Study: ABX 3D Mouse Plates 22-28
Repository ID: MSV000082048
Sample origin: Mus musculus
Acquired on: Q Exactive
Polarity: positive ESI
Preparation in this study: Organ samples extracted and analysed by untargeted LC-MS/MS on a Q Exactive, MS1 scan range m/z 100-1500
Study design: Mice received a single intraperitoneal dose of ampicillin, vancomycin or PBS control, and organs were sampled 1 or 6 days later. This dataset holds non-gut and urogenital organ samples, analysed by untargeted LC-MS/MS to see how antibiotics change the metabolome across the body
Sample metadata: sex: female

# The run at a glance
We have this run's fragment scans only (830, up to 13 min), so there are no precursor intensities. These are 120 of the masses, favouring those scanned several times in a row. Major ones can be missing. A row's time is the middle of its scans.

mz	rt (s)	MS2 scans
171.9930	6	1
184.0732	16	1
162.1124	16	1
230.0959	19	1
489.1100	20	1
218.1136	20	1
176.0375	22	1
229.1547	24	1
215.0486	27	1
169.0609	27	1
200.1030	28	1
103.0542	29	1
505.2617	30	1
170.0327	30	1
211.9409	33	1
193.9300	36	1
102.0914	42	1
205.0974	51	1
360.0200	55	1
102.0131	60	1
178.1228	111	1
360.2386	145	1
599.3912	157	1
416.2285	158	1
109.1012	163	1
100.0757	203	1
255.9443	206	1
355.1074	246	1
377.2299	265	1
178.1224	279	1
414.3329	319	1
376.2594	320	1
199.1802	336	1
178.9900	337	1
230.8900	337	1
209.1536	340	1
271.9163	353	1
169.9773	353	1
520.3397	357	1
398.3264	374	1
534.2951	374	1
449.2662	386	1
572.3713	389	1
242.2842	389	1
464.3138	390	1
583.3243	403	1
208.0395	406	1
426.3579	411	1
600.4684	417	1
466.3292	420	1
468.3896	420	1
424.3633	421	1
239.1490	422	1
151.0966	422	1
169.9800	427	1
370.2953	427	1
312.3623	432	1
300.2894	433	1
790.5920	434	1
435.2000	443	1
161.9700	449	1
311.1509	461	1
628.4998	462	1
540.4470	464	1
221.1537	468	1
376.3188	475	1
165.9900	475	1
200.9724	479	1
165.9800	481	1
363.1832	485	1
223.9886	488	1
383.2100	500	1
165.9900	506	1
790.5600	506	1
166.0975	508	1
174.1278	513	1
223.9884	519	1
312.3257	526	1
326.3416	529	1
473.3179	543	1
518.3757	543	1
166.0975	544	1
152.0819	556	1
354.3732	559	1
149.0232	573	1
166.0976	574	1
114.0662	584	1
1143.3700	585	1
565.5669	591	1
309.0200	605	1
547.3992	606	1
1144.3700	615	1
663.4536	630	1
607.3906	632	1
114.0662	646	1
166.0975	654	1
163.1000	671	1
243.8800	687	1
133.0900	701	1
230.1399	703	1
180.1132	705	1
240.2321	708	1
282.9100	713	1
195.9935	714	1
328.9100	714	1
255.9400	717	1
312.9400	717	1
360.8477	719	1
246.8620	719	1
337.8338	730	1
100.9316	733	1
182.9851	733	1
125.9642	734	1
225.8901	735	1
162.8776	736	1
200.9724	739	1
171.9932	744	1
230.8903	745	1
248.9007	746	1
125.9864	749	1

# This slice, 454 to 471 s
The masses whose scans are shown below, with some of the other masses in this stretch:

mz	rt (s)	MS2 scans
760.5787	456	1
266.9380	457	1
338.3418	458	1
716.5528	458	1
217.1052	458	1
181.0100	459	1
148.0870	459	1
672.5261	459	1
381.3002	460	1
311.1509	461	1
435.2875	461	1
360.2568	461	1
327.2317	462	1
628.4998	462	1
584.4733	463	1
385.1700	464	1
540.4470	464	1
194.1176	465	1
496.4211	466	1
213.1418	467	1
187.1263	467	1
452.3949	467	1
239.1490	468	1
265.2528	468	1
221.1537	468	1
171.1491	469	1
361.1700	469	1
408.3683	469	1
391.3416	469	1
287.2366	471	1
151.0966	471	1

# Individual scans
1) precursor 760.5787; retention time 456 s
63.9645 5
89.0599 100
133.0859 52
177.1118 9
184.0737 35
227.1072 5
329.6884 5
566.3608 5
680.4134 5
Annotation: Low-mass fragments fit 133.0859 C6H13O3+, 89.0599 C4H9O2+.

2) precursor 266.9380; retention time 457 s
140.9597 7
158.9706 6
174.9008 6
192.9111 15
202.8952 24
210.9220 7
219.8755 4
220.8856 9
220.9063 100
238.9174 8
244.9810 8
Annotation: Likely inorganic or metal-containing ion. (p = 0.80)

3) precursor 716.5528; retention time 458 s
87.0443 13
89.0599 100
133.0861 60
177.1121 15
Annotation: C36H78NO12+; most likely C36H74O12 as [M+NH4]+. No structure assigned. (p = 0.75). Likely class: Organooxygen compounds.
Candidates for C36H74O12 [M+NH4]+, with the chance of each:
  CCCCCCCCCCCCCCOCCOCCOCCOCCOCCOCCOCCOCCOCCOCCOCCO 46%
  none of these 54%
Annotated peaks:
  177.1121 = C8H17O4+
  133.0861 = C6H13O3+
  89.0599 = C4H9O2+
  87.0443 = C4H7O2+

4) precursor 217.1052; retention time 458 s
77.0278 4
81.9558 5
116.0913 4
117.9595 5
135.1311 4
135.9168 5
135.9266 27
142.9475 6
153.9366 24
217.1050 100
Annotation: Likely inorganic or metal-containing ion. A better scan would help confirm this. (p = 0.78)

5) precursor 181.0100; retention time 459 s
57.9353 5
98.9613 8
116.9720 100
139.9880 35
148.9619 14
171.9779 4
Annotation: Likely inorganic or metal-containing ion. (p = 0.80)

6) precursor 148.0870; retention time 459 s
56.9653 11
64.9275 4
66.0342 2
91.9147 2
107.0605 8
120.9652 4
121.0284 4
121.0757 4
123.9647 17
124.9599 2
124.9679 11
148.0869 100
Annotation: Best ion formula, uncertain: C8H10N3+.

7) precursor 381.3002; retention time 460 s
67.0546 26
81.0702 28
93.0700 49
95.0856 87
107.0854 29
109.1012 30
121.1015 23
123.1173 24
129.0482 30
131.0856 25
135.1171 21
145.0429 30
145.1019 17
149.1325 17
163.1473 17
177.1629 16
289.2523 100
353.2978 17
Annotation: C23H41O4+; most likely C23H40O4 as [M+H]+. No structure assigned. (p = 0.80).
Annotated peaks:
  289.2523 = C20H33O+
  163.1473 = C12H19+
  149.1325 = C11H17+
  145.1019 = C11H13+
  135.1171 = C10H15+
  131.0856 = C10H11+
  123.1173 = C9H15+
  121.1015 = C9H13+
  109.1012 = C8H13+
  107.0854 = C8H11+
  95.0856 = C7H11+
  93.0700 = C7H9+
  81.0702 = C6H9+
  67.0546 = C5H7+

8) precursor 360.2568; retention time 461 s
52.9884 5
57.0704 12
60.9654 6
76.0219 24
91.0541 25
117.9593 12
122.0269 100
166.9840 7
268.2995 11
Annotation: [M+H]+ of C19H37NO3S; a weak lead is N-palmitoyl-cysteine, CCCCCCCCCCCCCCCC(=O)NC(CS)C(=O)O or something close to it. (p = 0.66). Likely class: Carboxylic acids and derivatives.
Annotated peaks:
  268.2995 = C18H38N+
  122.0269 = C3H8NO2S+
  91.0541 = C7H7+
  76.0219 = C2H6NS+
  57.0704 = C4H9+

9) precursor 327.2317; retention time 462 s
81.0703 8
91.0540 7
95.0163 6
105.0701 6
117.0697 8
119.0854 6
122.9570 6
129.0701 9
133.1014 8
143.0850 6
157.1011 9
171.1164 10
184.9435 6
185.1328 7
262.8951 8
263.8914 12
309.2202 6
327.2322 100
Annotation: Composition C22H31O2+; not identified further. (p = 0.94).
Candidates for C22H30O2 [M+H]+, with the chance of each:
  3b-Hydroxydesogestrel, C#CC1(O)CCC2C3CCC4=CC(O)CCC4C3C(=C)CC21CC 18%
  C#CC1(OC)CCC2C3C(C)CC4=CC(=O)CCC4C3CCC21C 6%
  none of these 76%
Annotated peaks:
  327.2322 = C22H31O2+ (precursor)
  185.1328 = C14H17+
  171.1164 = C13H15+
  157.1011 = C12H13+
  143.0850 = C11H11+
  133.1014 = C10H13+
  129.0701 = C10H9+
  119.0854 = C9H11+
  117.0697 = C9H9+
  105.0701 = C8H9+
  91.0540 = C7H7+
  81.0703 = C6H9+

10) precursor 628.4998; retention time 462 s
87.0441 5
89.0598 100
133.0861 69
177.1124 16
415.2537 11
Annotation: [M+NH4]+ of C32H66O10; a weak lead is CCCCCCCCCCCCCCOCCOCCOCCOCCOCCOCCOCCOCCOCCO or something close to it. (p = 0.66).
Annotated peaks:
  415.2537 = C18H39O10+
  177.1124 = C8H17O4+
  133.0861 = C6H13O3+
  89.0598 = C4H9O2+
  87.0441 = C4H7O2+

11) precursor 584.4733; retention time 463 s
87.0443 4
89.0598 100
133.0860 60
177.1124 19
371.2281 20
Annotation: [M+NH4]+ of C30H62O9; a weak lead is CCCCCCCCCCCCCCOCCOCCOCCOCCOCCOCCOCCOCCO or something close to it. (p = 0.60). Likely class: Organooxygen compounds.
Annotated peaks:
  371.2281 = C16H35O9+
  177.1124 = C8H17O4+
  133.0860 = C6H13O3+
  89.0598 = C4H9O2+
  87.0443 = C4H7O2+

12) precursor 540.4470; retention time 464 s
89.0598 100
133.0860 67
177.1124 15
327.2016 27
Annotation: [M+NH4]+ of C28H58O8; a weak lead is CCCCCCCCCCCCCCOCCOCCOCCOCCOCCOCCOCCO or something close to it. (p = 0.61). Likely class: Organooxygen compounds.
Annotated peaks:
  327.2016 = C14H31O8+

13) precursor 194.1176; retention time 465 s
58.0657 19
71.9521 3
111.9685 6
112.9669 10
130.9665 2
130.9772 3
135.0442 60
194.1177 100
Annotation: [M]+ of C11H16NO2; best candidate, uncertain: (4-carboxyphenyl)methyl-trimethylazanium, C[N+](C)(C)Cc1ccc(C(=O)O)cc1. (p = 0.53).
Candidates for C11H16NO2 [M]+, with the chance of each:
  (4-carboxyphenyl)methyl-trimethylazanium, C[N+](C)(C)Cc1ccc(C(=O)O)cc1 53%
  none of these 47%
Annotated peaks:
  194.1177 = C11H16NO2+ (precursor)
  135.0442 = C8H7O2+
  58.0657 = C3H8N+

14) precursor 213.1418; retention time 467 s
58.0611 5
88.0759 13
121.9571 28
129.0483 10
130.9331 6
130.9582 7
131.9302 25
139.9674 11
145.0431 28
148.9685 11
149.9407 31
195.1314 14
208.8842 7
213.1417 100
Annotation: Neutral losses: H2O to 195.1314.

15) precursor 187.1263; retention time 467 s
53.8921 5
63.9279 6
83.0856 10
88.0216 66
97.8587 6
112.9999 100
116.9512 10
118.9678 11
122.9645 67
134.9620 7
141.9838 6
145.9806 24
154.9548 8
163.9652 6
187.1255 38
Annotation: Best ion formula, uncertain: C9H19N2S+. A better scan would help confirm this. Much of the strong signal is not assigned to this ion.

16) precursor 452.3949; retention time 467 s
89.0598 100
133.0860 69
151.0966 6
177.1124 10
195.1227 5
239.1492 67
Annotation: Likely CCCCCCCCCCCCCCOCCOCCOCCOCCOCCO or a close isomer (C24H50O6, [M+NH4]+). (p = 0.75).
Annotated peaks:
  239.1492 = C10H23O6+
  195.1227 = C8H19O5+
  151.0966 = C6H15O4+

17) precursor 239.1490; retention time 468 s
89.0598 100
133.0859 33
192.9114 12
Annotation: [M+H]+ of C10H22O6, probably pentaethylene glycol, OCCOCCOCCOCCOCCO. (p = 0.87).
Candidates for C10H22O6 [M+H]+, with the chance of each:
  pentaethylene glycol, OCCOCCOCCOCCOCCO 87%
  none of these 13%
Annotated peaks:
  133.0859 = C6H13O3+ from *CCOCCOCCO
  89.0598 = C4H9O2+ from *CCOCCO

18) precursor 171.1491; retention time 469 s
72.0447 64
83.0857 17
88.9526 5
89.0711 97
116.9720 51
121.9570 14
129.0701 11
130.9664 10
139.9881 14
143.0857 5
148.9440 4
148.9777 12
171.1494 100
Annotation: [M+H]+ of C9H18N2O; best candidate, uncertain: 3-Cyclohexyl-1,1-dimethylurea, CN(C)C(=O)NC1CCCCC1. (p = 0.57).
Candidates for C9H18N2O [M+H]+, with the chance of each:
  3-Cyclohexyl-1,1-dimethylurea, CN(C)C(=O)NC1CCCCC1 57%
  none of these 43%
Annotated peaks:
  171.1494 = C9H19N2O+ (precursor)
  89.0711 = C3H9N2O+
  83.0857 = C6H11+
  72.0447 = C3H6NO+

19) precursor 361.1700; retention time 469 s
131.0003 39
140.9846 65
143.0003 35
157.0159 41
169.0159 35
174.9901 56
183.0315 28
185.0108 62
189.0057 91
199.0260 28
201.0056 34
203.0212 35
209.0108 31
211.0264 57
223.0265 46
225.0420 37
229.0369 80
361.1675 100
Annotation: Reads as nickel adduct ion (NiC17H35O2S+). (p = 0.69)

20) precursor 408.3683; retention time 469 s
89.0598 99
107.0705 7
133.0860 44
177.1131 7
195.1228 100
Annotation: [M+NH4]+ of C22H46O5; a weak lead is 2-[2-[2-(2-tetradecoxyethoxy)ethoxy]ethoxy]ethanol, CCCCCCCCCCCCCCOCCOCCOCCOCCO or something close to it. (p = 0.64). Likely class: Organooxygen compounds.
Annotated peaks:
  195.1228 = C8H19O5+
  107.0705 = C4H11O3+

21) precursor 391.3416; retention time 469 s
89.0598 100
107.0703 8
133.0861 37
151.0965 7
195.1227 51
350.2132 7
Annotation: Comes out with scan 20, and the two masses fit one molecule, C22H46O5, as [M+NH4]+ there and [M+H]+ here. Likely 2-[2-[2-(2-tetradecoxyethoxy)ethoxy]ethoxy]ethanol, CCCCCCCCCCCCCCOCCOCCOCCOCCO or a close isomer (C22H46O5, [M+H]+). (p = 0.72).
Annotated peaks:
  195.1227 = C8H19O5+
  151.0965 = C6H15O4+
  107.0703 = C4H11O3+

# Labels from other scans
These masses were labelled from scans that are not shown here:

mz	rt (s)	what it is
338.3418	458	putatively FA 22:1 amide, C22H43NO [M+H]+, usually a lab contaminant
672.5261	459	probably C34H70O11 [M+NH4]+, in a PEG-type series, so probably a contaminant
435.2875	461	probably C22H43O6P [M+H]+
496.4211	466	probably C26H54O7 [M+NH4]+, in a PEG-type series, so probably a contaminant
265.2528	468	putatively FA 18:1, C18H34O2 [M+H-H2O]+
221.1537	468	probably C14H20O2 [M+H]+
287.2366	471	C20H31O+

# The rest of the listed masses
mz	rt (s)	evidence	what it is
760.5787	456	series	probably an ethoxylated polymer, in a series 44.026 Da apart in neutral mass
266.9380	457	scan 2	probably an inorganic or metal-containing ion
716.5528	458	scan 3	probably C36H74O12 [M+NH4]+, in a PEG-type series, so probably a contaminant
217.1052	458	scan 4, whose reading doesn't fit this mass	unlabelled
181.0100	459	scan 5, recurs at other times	probably an inorganic or metal-containing ion (perhaps background, or a peak's tail)
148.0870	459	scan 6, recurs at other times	tentatively C8H10N3+ (perhaps background, or a peak's tail)
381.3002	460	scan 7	probably C23H40O4 [M+H]+
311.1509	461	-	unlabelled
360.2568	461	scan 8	tentatively N-palmitoyl-cysteine or an isomer, C19H37NO3S [M+H]+
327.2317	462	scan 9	C22H31O2+
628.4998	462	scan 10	tentatively CCCCCCCCCCCCCCOCCOCCOCCOCCOCCOCCOCCOCCOCCO or an isomer, C32H66O10 [M+NH4]+, usually a lab contaminant
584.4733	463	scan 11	tentatively CCCCCCCCCCCCCCOCCOCCOCCOCCOCCOCCOCCOCCO or an isomer, C30H62O9 [M+NH4]+, usually a lab contaminant
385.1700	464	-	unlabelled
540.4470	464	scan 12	tentatively CCCCCCCCCCCCCCOCCOCCOCCOCCOCCOCCOCCO or an isomer, C28H58O8 [M+NH4]+, usually a lab contaminant
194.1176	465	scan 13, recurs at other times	tentatively (4-carboxyphenyl)methyl-trimethylazanium, C11H16NO2 [M]+, usually a lab contaminant (perhaps background, or a peak's tail)
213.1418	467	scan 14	unlabelled
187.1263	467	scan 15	tentatively C9H19N2S+ (the spectrum may be mixed)
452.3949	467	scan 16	likely CCCCCCCCCCCCCCOCCOCCOCCOCCOCCO or an isomer, C24H50O6 [M+NH4]+, usually a lab contaminant
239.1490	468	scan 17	likely pentaethylene glycol, C10H22O6 [M+H]+, usually a lab contaminant
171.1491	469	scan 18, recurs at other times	tentatively 3-Cyclohexyl-1,1-dimethylurea, C9H18N2O [M+H]+ (perhaps background, or a peak's tail)
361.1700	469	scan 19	probably a nickel adduct ion
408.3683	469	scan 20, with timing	probably [M+NH4]+ of the molecule that gives 391.3416 (C22H46O5), usually a lab contaminant
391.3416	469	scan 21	likely 2-[2-[2-(2-tetradecoxyethoxy)ethoxy]ethoxy]ethanol or an isomer, C22H46O5 [M+H]+, usually a lab contaminant
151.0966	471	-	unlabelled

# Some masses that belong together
- At 469 s, 2 masses probably come from one molecule, likely 2-[2-[2-(2-tetradecoxyethoxy)ethoxy]ethoxy]ethanol or an isomer (C22H46O5), usually a lab contaminant: 391.3416 [M+H]+ and 408.3683 [M+NH4]+.